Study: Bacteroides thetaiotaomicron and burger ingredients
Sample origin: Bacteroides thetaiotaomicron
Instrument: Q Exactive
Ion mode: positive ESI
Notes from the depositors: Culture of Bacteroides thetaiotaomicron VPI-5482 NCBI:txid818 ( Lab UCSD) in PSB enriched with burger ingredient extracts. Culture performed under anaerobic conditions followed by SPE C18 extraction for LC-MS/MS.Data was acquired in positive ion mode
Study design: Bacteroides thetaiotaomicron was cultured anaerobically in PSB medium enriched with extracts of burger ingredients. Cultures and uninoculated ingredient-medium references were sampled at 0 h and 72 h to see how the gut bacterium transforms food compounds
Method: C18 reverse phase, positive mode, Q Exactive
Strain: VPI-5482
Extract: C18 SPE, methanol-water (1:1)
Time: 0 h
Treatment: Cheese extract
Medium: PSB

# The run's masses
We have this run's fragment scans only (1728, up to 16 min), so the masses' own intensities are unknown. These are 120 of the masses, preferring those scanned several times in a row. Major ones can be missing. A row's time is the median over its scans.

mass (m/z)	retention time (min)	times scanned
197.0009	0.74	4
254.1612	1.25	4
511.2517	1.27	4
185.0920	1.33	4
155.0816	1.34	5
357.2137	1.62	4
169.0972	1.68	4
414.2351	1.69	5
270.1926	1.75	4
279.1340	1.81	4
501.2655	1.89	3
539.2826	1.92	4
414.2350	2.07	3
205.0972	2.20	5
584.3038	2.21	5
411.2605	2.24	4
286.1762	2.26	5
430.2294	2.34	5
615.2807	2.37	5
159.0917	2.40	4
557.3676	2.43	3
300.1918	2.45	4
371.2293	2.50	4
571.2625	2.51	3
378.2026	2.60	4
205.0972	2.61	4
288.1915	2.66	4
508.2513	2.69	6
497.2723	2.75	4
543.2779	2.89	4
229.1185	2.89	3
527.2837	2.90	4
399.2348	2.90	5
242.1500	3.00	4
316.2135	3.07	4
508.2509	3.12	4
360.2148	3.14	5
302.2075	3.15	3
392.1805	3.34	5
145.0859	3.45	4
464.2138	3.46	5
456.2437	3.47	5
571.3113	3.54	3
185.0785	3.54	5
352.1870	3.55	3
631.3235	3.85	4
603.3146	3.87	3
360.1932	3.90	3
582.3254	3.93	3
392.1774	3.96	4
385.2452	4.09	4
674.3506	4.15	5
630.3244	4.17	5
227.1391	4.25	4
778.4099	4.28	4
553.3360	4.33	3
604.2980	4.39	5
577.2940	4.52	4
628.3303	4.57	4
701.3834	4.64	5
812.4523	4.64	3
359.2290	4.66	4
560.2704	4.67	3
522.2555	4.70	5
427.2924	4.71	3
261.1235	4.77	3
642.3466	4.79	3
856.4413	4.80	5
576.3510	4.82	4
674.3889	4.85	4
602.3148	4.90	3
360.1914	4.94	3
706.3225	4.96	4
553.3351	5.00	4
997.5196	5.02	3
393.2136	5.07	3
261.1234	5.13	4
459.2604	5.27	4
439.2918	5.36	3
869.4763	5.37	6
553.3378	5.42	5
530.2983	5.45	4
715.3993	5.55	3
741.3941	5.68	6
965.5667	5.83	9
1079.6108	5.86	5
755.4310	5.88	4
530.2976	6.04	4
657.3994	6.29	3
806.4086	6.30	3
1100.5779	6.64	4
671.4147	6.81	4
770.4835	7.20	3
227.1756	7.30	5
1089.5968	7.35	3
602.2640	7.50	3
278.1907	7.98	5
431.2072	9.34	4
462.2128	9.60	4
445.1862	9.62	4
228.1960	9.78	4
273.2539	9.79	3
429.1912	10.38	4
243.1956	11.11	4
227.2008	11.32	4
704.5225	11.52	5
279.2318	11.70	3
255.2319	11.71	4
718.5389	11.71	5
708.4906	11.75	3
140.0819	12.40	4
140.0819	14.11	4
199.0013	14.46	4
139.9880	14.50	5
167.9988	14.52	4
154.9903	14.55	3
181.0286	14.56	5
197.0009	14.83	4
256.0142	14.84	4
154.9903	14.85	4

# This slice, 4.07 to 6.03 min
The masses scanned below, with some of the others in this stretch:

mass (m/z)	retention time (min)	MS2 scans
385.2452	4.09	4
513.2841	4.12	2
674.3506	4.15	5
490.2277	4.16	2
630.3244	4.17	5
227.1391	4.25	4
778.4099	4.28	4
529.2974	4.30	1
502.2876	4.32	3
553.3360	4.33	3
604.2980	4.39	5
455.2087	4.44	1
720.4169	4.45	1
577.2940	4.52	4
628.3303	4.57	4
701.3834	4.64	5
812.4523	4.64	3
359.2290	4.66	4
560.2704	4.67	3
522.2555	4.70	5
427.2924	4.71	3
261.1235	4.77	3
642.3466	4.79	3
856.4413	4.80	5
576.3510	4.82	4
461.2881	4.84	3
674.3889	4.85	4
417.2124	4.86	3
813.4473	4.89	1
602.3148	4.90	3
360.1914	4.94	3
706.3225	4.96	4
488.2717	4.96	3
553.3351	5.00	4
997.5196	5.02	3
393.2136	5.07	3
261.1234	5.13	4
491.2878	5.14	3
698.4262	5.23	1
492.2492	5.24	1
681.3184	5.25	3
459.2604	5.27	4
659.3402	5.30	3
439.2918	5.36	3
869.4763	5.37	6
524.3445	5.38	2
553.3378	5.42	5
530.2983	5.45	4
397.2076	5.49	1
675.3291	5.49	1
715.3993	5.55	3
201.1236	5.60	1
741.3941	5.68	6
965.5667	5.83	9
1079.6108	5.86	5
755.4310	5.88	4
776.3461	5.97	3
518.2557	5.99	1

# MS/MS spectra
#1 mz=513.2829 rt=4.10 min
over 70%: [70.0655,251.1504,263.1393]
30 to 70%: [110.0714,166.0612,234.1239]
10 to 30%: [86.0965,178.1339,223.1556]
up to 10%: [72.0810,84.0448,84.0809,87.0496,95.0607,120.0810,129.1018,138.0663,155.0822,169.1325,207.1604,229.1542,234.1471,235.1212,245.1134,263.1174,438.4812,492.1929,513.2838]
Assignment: [M+H]+ of C26H36N6O5; a weak lead is Angiotensin I/II (5-8), CCC(C)C(N)C(=O)NC(Cc1cnc[nH]1)C(=O)N1CCCC1C(=O)NC(Cc1ccccc1)C(=O)O or something close to it.
Peak formulas, by exact mass:
513.2838: C26H37N6O5+ (precursor)
263.1393: C14H19N2O3+
251.1504: C12H19N4O2+
234.1239: C12H16N3O2+
229.1542: C11H21N2O3+
223.1556: C11H19N4O+
178.1339: C10H16N3+
166.0612: C7H8N3O2+
110.0714: C5H8N3+
86.0965: C5H12N+
72.0810: C4H10N+
70.0655: C4H8N+

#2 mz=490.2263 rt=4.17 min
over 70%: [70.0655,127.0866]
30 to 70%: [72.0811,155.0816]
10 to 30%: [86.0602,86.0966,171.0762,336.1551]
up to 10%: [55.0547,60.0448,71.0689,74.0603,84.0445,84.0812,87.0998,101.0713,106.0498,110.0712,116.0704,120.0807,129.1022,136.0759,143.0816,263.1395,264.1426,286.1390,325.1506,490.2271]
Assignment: Low-mass fragments fit 171.0762 C7H11N2O3+, 155.0816 C7H11N2O2+, 143.0816 C6H11N2O2+, 136.0759 C8H10NO+, 129.1022 C6H13N2O+, 127.0866 C6H11N2O+, 120.0807 C8H10N+, 116.0704 C5H10NO2+, 106.0498 C3H8NO3+, 86.0966 C5H12N+, 86.0602 C4H8NO+, 72.0811 C4H10N+, 70.0655 C4H8N+. No confident formula. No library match.

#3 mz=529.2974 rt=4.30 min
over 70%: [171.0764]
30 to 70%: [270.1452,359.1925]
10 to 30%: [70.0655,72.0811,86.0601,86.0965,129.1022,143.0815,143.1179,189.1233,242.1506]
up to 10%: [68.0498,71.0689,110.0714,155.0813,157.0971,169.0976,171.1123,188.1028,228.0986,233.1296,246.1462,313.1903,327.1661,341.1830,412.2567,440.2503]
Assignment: C23H41N6O8+; most likely C23H40N6O8 as [M+H]+. No structure assigned.
Peak formulas, by exact mass:
440.2503: C20H34N5O6+ (C3H7NO2 lost)
359.1925: C15H27N4O6+
341.1830: C15H25N4O5+
270.1452: C12H20N3O4+
242.1506: C11H20N3O3+
189.1233: C8H17N2O3+
188.1028: C7H14N3O3+
171.0764: C7H11N2O3+
157.0971: C7H13N2O2+
143.1179: C7H15N2O+
143.0815: C6H11N2O2+
129.1022: C6H13N2O+
110.0714: C5H8N3+
86.0965: C5H12N+
86.0601: C4H8NO+
72.0811: C4H10N+
70.0655: C4H8N+

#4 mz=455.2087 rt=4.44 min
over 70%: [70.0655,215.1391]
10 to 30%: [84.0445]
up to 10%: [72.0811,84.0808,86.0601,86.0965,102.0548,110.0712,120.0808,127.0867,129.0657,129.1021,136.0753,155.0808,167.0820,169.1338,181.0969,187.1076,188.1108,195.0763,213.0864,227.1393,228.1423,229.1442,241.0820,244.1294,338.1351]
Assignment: Low-mass fragments fit 169.1338 C9H17N2O+, 86.0965 C5H12N+, 84.0445 C4H6NO+, 72.0811 C4H10N+, 70.0655 C4H8N+. No confident formula. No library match.

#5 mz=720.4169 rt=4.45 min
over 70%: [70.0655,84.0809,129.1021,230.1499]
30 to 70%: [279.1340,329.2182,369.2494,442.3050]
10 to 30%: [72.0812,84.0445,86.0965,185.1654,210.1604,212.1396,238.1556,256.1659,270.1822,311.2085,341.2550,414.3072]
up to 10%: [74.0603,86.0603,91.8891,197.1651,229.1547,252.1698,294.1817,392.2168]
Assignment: Low-mass fragments fit 129.1021 C6H13N2O+, 86.0965 C5H12N+, 86.0603 C4H8NO+, 84.0809 C5H10N+, 84.0445 C4H6NO+, 74.0603 C3H8NO+, 72.0812 C4H10N+, 70.0655 C4H8N+. No confident formula. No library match.

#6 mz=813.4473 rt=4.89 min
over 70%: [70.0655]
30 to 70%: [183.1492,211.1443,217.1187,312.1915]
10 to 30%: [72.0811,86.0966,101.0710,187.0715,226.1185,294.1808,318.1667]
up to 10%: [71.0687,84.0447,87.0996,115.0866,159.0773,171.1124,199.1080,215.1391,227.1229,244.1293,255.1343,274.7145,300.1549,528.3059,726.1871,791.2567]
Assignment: Low-mass fragments fit 115.0866 C5H11N2O+, 101.0710 C4H9N2O+, 86.0966 C5H12N+, 84.0447 C4H6NO+, 72.0811 C4H10N+, 70.0655 C4H8N+. No confident formula. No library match.

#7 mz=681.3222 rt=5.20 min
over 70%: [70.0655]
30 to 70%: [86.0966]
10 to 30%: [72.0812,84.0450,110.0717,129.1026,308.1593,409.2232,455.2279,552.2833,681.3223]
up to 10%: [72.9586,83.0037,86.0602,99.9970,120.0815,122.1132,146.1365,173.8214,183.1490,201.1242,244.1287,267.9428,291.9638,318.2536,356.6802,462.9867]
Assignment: [M+Na]+ of C32H46N6O9; a weak lead is CC(NC(=O)C(N)C(C)C)C(=O)N1CCCC1C(=O)NC(Cc1ccccc1)C(=O)N1CCCC1C(=O)NC(CCC(=O)O)C(=O)O or something close to it. This ion alone may not settle the call.
Peak formulas, by exact mass:
681.3223: C32H46N6NaO9+ (precursor)
318.2536: C19H32N3O+
244.1287: C10H18N3O4+
183.1490: C10H19N2O+
129.1026: C6H13N2O+
120.0815: C8H10N+
110.0717: C5H8N3+
86.0966: C5H12N+
86.0602: C4H8NO+
84.0450: C4H6NO+
72.0812: C4H10N+
70.0655: C4H8N+

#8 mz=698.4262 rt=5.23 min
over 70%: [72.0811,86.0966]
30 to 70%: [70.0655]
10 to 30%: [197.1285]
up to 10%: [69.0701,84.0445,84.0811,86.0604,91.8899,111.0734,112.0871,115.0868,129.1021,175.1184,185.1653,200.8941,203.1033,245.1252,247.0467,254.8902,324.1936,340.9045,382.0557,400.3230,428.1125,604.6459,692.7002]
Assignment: Low-mass fragments fit 115.0868 C5H11N2O+, 112.0871 C5H10N3+, 86.0966 C5H12N+, 84.0445 C4H6NO+, 72.0811 C4H10N+, 70.0655 C4H8N+. No confident formula. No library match.

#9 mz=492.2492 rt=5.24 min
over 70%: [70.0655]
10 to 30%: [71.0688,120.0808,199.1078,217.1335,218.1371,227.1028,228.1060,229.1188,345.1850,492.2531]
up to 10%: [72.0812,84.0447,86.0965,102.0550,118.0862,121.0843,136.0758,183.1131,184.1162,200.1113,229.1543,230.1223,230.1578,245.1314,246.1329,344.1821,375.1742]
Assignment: Tentative composition C28H34N3O5+.
Peak formulas, by exact mass:
492.2531: C28H34N3O5+ (precursor)
345.1850: C24H25O2+
246.1329: C11H20NO5+
229.1543: C11H21N2O3+
229.1188: C10H17N2O4+
227.1028: C10H15N2O4+
217.1335: C13H17N2O+
199.1078: C9H15N2O3+
183.1131: C9H15N2O2+
120.0808: C8H10N+
86.0965: C5H12N+
72.0812: C4H10N+
70.0655: C4H8N+

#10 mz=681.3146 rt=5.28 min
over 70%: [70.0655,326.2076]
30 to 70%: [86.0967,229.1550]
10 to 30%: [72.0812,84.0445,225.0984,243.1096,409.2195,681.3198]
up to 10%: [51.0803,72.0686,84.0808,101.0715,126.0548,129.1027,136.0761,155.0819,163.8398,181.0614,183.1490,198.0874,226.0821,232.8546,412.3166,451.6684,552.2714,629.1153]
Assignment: Low-mass fragments fit 155.0819 C7H11N2O2+, 129.1027 C6H13N2O+, 126.0548 C6H8NO2+, 101.0715 C4H9N2O+, 86.0967 C5H12N+, 84.0808 C5H10N+, 84.0445 C4H6NO+, 72.0812 C4H10N+, 70.0655 C4H8N+. No confident formula. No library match.

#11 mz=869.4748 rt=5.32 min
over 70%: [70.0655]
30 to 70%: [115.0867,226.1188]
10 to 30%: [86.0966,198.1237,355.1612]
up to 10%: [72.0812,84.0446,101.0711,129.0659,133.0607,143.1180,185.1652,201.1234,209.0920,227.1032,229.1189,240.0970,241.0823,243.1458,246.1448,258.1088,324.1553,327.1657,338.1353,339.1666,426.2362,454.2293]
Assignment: Low-mass fragments fit 143.1180 C7H15N2O+, 115.0867 C5H11N2O+, 101.0711 C4H9N2O+, 86.0966 C5H12N+, 70.0655 C4H8N+. No confident formula. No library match.

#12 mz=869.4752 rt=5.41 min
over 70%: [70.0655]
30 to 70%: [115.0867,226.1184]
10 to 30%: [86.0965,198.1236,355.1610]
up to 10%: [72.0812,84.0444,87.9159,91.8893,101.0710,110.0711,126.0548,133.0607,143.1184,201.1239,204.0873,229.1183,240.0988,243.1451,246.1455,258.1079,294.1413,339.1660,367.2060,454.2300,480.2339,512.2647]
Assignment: Tentative composition C38H65N10O13+. This spectrum alone may not be enough to confirm it.
Peak formulas, by exact mass:
258.1079: C10H16N3O5+
243.1451: C10H19N4O3+
229.1183: C10H17N2O4+
226.1184: C10H16N3O3+
198.1236: C9H16N3O2+
143.1184: C7H15N2O+
133.0607: C4H9N2O3+
115.0867: C5H11N2O+
101.0710: C4H9N2O+
86.0965: C5H12N+
84.0444: C4H6NO+
72.0812: C4H10N+
70.0655: C4H8N+
Ranked candidates for C38H64N10O13 [M+H]+:
CC(C)CC(NC(=O)C1CCCN1C(=O)C(C)NC(=O)C(CCC(=O)O)NC(=O)C(N)C(C)O)C(=O)NC(CC(N)=O)C(=O)N1CCCC1C(=O)NC(CCCCN)C(=O)O (0.16)
not listed (0.84)

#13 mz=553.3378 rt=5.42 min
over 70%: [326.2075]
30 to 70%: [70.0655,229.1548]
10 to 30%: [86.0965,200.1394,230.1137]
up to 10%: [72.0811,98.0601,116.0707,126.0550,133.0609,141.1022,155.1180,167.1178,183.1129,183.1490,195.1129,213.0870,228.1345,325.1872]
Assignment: Low-mass fragments fit 126.0550 C6H8NO2+, 86.0965 C5H12N+, 72.0811 C4H10N+, 70.0655 C4H8N+. No confident formula. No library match.

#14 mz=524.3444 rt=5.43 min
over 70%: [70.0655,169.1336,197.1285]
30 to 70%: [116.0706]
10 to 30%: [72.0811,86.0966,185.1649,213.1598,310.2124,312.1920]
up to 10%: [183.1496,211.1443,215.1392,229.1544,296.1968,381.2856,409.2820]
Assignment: [M+H]+ of C26H45N5O6; a weak lead is CC(C)CC(NC(=O)C(N)C(C)C)C(=O)N1CCCC1C(=O)NC(C(=O)N1CCCC1C(=O)O)C(C)C or something close to it.
Peak formulas, by exact mass:
409.2820: C21H37N4O4+
312.1920: C15H26N3O4+
310.2124: C16H28N3O3+
215.1392: C10H19N2O3+
213.1598: C11H21N2O2+
211.1443: C11H19N2O2+
197.1285: C10H17N2O2+
185.1649: C10H21N2O+
169.1336: C9H17N2O+
116.0706: C5H10NO2+
86.0966: C5H12N+
72.0811: C4H10N+
70.0655: C4H8N+

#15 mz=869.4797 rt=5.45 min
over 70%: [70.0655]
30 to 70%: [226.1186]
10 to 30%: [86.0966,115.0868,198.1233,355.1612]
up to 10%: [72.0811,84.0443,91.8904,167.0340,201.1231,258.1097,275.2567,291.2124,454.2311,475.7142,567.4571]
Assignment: Low-mass fragments fit 115.0868 C5H11N2O+, 86.0966 C5H12N+, 84.0443 C4H6NO+, 72.0811 C4H10N+, 70.0655 C4H8N+. No confident formula. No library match.

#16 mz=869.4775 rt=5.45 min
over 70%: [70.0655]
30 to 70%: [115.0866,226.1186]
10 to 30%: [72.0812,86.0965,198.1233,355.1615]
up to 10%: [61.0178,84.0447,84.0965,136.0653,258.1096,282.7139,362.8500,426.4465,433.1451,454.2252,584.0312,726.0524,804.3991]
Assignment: Low-mass fragments fit 115.0866 C5H11N2O+, 86.0965 C5H12N+, 84.0447 C4H6NO+, 72.0812 C4H10N+, 70.0655 C4H8N+. No confident formula. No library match.

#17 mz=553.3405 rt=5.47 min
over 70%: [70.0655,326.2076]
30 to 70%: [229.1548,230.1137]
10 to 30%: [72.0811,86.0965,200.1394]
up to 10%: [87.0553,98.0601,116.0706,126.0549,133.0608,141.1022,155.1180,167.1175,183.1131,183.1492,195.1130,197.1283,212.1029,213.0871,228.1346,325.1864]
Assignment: Low-mass fragments fit 126.0549 C6H8NO2+, 86.0965 C5H12N+, 72.0811 C4H10N+, 70.0655 C4H8N+. No confident formula. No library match.

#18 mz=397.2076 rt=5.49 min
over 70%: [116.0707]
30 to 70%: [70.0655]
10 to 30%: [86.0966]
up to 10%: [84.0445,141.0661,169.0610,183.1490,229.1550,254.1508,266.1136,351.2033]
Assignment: C18H29N4O6+; most likely C18H28N4O6 as [M+H]+. No structure assigned.
Peak formulas, by exact mass:
266.1136: C12H16N3O4+
229.1550: C11H21N2O3+
116.0707: C5H10NO2+
86.0966: C5H12N+
70.0655: C4H8N+
Ranked candidates for C18H28N4O6 [M+H]+:
CC(C)CC(NC(=O)CNC(=O)C1CCC(=O)N1)C(=O)N1CCCC1C(=O)O (in silico) (0.14)
CCC(C)C(NC(=O)CNC(=O)C1CCC(=O)N1)C(=O)N1CCCC1C(=O)O (in silico) (0.06)
not listed (0.80)

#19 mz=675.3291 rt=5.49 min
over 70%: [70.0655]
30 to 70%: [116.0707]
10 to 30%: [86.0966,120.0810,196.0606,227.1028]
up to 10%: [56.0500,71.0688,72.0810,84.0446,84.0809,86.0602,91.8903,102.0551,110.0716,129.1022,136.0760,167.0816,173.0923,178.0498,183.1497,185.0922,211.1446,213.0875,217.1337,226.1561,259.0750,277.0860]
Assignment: Low-mass fragments fit 167.0816 C8H11N2O2+, 136.0760 C8H10NO+, 129.1022 C6H13N2O+, 120.0810 C8H10N+, 116.0707 C5H10NO2+, 102.0551 C4H8NO2+, 86.0966 C5H12N+, 84.0446 C4H6NO+, 72.0810 C4H10N+, 70.0655 C4H8N+. No confident formula. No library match.

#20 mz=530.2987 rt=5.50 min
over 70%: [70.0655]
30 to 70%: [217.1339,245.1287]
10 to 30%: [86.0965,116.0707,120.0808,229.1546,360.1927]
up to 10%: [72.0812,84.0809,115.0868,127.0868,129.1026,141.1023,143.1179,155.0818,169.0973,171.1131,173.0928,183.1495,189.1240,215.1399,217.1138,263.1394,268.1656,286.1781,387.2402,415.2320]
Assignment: C27H40N5O6+; most likely C27H39N5O6 as [M+H]+. No structure assigned.
Peak formulas, by exact mass:
360.1927: C19H26N3O4+
268.1656: C13H22N3O3+
263.1394: C14H19N2O3+
245.1287: C14H17N2O2+
229.1546: C11H21N2O3+
217.1339: C13H17N2O+
183.1495: C10H19N2O+
171.1131: C8H15N2O2+
169.0973: C8H13N2O2+
155.0818: C7H11N2O2+
143.1179: C7H15N2O+
127.0868: C6H11N2O+
120.0808: C8H10N+
116.0707: C5H10NO2+
86.0965: C5H12N+
72.0812: C4H10N+
70.0655: C4H8N+

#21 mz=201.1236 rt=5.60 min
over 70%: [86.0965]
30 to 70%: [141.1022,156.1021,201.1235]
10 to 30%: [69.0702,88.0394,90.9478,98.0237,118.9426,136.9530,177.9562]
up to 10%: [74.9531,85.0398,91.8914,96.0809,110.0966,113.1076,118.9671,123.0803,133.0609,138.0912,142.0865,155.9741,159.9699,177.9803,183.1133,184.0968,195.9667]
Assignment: Tentative composition C9H17N2O3+.
Peak formulas, by exact mass:
201.1235: C9H17N2O3+ (precursor)
183.1133: C9H15N2O2+ (H2O lost)
156.1021: C8H14NO2+ (CH3NO lost)
142.0865: C7H12NO2+ (C2H5NO lost)
141.1022: C7H13N2O+ (C2H4O2 lost)
138.0912: C8H12NO+ (CH5NO2 lost)
133.0609: C4H9N2O3+ (C5H8 lost)
113.1076: C6H13N2+ (C3H4O3 lost)
110.0966: C7H12N+ (C2H5NO3 lost)
98.0237: C4H4NO2+
96.0809: C6H10N+
88.0394: C3H6NO2+
86.0965: C5H12N+
69.0702: C5H9+

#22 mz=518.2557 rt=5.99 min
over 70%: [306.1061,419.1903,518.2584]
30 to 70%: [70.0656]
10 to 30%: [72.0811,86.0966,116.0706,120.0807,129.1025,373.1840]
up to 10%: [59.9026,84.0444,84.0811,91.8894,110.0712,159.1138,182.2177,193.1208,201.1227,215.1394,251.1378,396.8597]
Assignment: Low-mass fragments fit 129.1025 C6H13N2O+, 120.0807 C8H10N+, 116.0706 C5H10NO2+, 110.0712 C5H8N3+, 86.0966 C5H12N+, 84.0811 C5H10N+, 84.0444 C4H6NO+, 72.0811 C4H10N+, 70.0656 C4H8N+. No confident formula. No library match.

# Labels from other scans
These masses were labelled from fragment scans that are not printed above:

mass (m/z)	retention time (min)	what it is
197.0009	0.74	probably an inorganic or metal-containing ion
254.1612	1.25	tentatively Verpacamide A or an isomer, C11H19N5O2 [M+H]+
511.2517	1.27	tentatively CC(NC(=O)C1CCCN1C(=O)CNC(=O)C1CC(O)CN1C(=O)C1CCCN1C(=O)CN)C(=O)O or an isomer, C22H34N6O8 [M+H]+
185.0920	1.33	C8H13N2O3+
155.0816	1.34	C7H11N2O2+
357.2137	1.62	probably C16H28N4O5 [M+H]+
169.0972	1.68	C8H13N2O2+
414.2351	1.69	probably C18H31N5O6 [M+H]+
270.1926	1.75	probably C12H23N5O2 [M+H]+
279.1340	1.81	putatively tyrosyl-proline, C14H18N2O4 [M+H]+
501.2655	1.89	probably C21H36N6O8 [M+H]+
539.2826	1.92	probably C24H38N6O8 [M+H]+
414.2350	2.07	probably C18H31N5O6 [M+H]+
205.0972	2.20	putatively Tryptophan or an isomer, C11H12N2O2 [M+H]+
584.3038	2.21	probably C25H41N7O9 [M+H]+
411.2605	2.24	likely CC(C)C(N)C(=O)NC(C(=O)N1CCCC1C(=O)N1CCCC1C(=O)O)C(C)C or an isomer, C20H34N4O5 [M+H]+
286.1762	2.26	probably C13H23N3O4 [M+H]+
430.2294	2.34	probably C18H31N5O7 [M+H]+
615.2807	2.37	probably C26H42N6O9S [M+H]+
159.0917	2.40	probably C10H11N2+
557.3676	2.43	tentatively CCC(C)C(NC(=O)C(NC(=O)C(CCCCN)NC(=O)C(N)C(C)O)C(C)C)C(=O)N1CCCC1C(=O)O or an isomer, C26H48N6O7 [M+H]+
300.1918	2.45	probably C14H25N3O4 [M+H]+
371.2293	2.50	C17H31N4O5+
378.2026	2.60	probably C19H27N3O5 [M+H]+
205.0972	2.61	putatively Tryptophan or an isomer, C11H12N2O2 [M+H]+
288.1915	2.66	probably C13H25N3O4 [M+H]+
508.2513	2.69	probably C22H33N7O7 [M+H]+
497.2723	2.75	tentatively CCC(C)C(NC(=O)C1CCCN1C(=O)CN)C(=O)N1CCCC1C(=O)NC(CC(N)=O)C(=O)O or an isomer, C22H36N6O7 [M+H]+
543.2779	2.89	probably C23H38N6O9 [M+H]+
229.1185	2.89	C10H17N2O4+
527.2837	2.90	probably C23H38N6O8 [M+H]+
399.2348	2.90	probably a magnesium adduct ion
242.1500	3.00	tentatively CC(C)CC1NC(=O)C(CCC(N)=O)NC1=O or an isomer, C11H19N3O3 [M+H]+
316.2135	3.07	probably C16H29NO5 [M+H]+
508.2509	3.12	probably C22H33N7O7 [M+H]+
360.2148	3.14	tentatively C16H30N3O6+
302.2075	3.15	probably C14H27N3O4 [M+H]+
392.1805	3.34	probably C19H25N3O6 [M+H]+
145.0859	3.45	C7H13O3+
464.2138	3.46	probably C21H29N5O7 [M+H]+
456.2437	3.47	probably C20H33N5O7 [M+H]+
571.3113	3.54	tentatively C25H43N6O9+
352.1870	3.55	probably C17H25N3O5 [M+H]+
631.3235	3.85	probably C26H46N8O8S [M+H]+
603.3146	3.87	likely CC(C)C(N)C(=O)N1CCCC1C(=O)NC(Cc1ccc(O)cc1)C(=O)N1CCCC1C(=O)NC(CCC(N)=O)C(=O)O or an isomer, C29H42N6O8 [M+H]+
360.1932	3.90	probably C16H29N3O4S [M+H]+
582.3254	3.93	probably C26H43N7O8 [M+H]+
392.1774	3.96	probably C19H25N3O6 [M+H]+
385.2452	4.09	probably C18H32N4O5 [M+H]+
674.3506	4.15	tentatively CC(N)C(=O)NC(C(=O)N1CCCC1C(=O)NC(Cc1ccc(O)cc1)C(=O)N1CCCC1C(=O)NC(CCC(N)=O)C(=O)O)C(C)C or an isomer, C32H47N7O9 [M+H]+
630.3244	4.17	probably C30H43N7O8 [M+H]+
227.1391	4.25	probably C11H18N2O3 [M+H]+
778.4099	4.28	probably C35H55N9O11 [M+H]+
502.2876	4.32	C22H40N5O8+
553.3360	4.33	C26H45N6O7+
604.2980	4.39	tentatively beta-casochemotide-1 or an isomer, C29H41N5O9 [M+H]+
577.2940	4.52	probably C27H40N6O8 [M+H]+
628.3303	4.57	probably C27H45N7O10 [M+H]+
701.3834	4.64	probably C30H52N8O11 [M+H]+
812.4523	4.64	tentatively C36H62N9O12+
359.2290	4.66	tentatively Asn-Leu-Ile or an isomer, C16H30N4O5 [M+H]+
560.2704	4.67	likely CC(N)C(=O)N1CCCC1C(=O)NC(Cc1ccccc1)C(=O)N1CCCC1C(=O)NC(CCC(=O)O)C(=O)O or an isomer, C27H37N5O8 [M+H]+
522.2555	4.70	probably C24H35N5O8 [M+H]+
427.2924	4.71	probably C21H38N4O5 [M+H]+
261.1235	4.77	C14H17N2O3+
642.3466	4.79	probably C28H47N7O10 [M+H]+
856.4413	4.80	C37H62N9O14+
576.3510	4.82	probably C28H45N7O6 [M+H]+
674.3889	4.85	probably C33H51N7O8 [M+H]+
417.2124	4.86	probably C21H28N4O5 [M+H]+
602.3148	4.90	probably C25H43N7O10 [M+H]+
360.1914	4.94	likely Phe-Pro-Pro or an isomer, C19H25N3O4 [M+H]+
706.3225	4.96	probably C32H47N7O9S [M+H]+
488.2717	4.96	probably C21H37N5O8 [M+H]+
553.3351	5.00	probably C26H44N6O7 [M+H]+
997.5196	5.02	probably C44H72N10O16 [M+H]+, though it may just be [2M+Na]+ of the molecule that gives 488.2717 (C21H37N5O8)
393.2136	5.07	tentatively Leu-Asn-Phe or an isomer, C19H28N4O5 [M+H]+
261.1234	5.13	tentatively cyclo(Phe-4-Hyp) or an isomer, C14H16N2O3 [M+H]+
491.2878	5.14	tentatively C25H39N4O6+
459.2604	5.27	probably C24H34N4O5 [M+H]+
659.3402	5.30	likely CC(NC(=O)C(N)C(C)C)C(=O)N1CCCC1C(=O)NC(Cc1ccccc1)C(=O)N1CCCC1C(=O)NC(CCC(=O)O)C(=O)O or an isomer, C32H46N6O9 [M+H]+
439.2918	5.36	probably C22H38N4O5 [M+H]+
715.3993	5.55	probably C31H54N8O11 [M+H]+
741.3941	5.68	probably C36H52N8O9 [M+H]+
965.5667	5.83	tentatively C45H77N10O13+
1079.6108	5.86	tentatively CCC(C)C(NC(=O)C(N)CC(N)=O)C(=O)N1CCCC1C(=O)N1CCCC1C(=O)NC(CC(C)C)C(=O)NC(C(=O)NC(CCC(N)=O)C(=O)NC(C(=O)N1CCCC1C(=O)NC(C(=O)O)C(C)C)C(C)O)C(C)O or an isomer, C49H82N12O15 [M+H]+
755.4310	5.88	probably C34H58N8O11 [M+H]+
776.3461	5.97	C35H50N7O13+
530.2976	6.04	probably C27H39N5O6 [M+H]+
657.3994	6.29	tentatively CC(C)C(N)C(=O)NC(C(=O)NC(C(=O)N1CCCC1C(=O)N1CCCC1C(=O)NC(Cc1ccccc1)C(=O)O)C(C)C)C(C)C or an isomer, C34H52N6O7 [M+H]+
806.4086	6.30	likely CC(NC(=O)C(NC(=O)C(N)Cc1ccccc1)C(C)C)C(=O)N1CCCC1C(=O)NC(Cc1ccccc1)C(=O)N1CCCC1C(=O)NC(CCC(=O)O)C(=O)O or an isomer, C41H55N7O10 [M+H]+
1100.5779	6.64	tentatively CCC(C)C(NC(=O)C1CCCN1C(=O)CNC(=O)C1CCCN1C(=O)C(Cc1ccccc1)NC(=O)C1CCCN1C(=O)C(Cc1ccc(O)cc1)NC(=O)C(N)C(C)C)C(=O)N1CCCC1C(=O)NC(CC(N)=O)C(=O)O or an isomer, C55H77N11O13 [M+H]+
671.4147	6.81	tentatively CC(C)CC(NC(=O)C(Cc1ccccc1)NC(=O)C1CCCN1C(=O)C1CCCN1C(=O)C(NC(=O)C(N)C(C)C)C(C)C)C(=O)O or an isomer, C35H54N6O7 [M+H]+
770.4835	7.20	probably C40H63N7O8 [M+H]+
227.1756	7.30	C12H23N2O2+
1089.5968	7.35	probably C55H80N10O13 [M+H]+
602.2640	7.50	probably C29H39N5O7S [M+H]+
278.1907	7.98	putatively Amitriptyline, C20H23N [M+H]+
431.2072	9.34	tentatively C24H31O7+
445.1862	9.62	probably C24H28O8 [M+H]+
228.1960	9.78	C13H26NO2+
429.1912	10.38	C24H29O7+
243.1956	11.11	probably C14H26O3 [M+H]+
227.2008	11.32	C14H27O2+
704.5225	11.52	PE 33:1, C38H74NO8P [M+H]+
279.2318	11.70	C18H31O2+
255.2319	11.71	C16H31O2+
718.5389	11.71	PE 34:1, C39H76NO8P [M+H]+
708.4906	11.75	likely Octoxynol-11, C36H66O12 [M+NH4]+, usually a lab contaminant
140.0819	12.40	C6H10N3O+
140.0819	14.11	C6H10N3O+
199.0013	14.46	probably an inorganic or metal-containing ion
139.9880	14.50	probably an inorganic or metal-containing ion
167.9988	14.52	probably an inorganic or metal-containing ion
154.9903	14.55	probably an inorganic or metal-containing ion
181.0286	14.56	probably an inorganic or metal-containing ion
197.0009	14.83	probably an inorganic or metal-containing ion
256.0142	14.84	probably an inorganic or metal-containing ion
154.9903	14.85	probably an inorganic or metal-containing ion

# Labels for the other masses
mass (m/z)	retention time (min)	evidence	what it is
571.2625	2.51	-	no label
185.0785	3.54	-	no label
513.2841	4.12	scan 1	tentatively Angiotensin I/II (5-8) or an isomer, C26H36N6O5 [M+H]+
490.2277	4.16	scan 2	no label
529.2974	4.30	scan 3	probably C23H40N6O8 [M+H]+
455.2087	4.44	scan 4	no label
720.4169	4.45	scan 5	no label
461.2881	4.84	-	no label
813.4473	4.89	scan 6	no label
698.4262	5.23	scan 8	no label
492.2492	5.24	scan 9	tentatively C28H34N3O5+
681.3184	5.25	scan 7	tentatively CC(NC(=O)C(N)C(C)C)C(=O)N1CCCC1C(=O)NC(Cc1ccccc1)C(=O)N1CCCC1C(=O)NC(CCC(=O)O)C(=O)O or an isomer, C32H46N6O9 [M+Na]+
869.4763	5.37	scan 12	tentatively C38H65N10O13+
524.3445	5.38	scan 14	tentatively CC(C)CC(NC(=O)C(N)C(C)C)C(=O)N1CCCC1C(=O)NC(C(=O)N1CCCC1C(=O)O)C(C)C or an isomer, C26H45N5O6 [M+H]+
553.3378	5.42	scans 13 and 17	no label
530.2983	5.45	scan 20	probably C27H39N5O6 [M+H]+
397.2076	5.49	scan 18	probably C18H28N4O6 [M+H]+
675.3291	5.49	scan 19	no label
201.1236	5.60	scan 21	tentatively C9H17N2O3+
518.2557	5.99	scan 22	no label
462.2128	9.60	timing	probably [M+NH4]+ of the molecule that gives 445.1862 (C24H28O8)
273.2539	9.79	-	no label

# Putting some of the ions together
- At 9.62 min, 2 masses probably come from one molecule, C24H28O8: 445.1862 [M+H]+ and 462.2128 [M+NH4]+.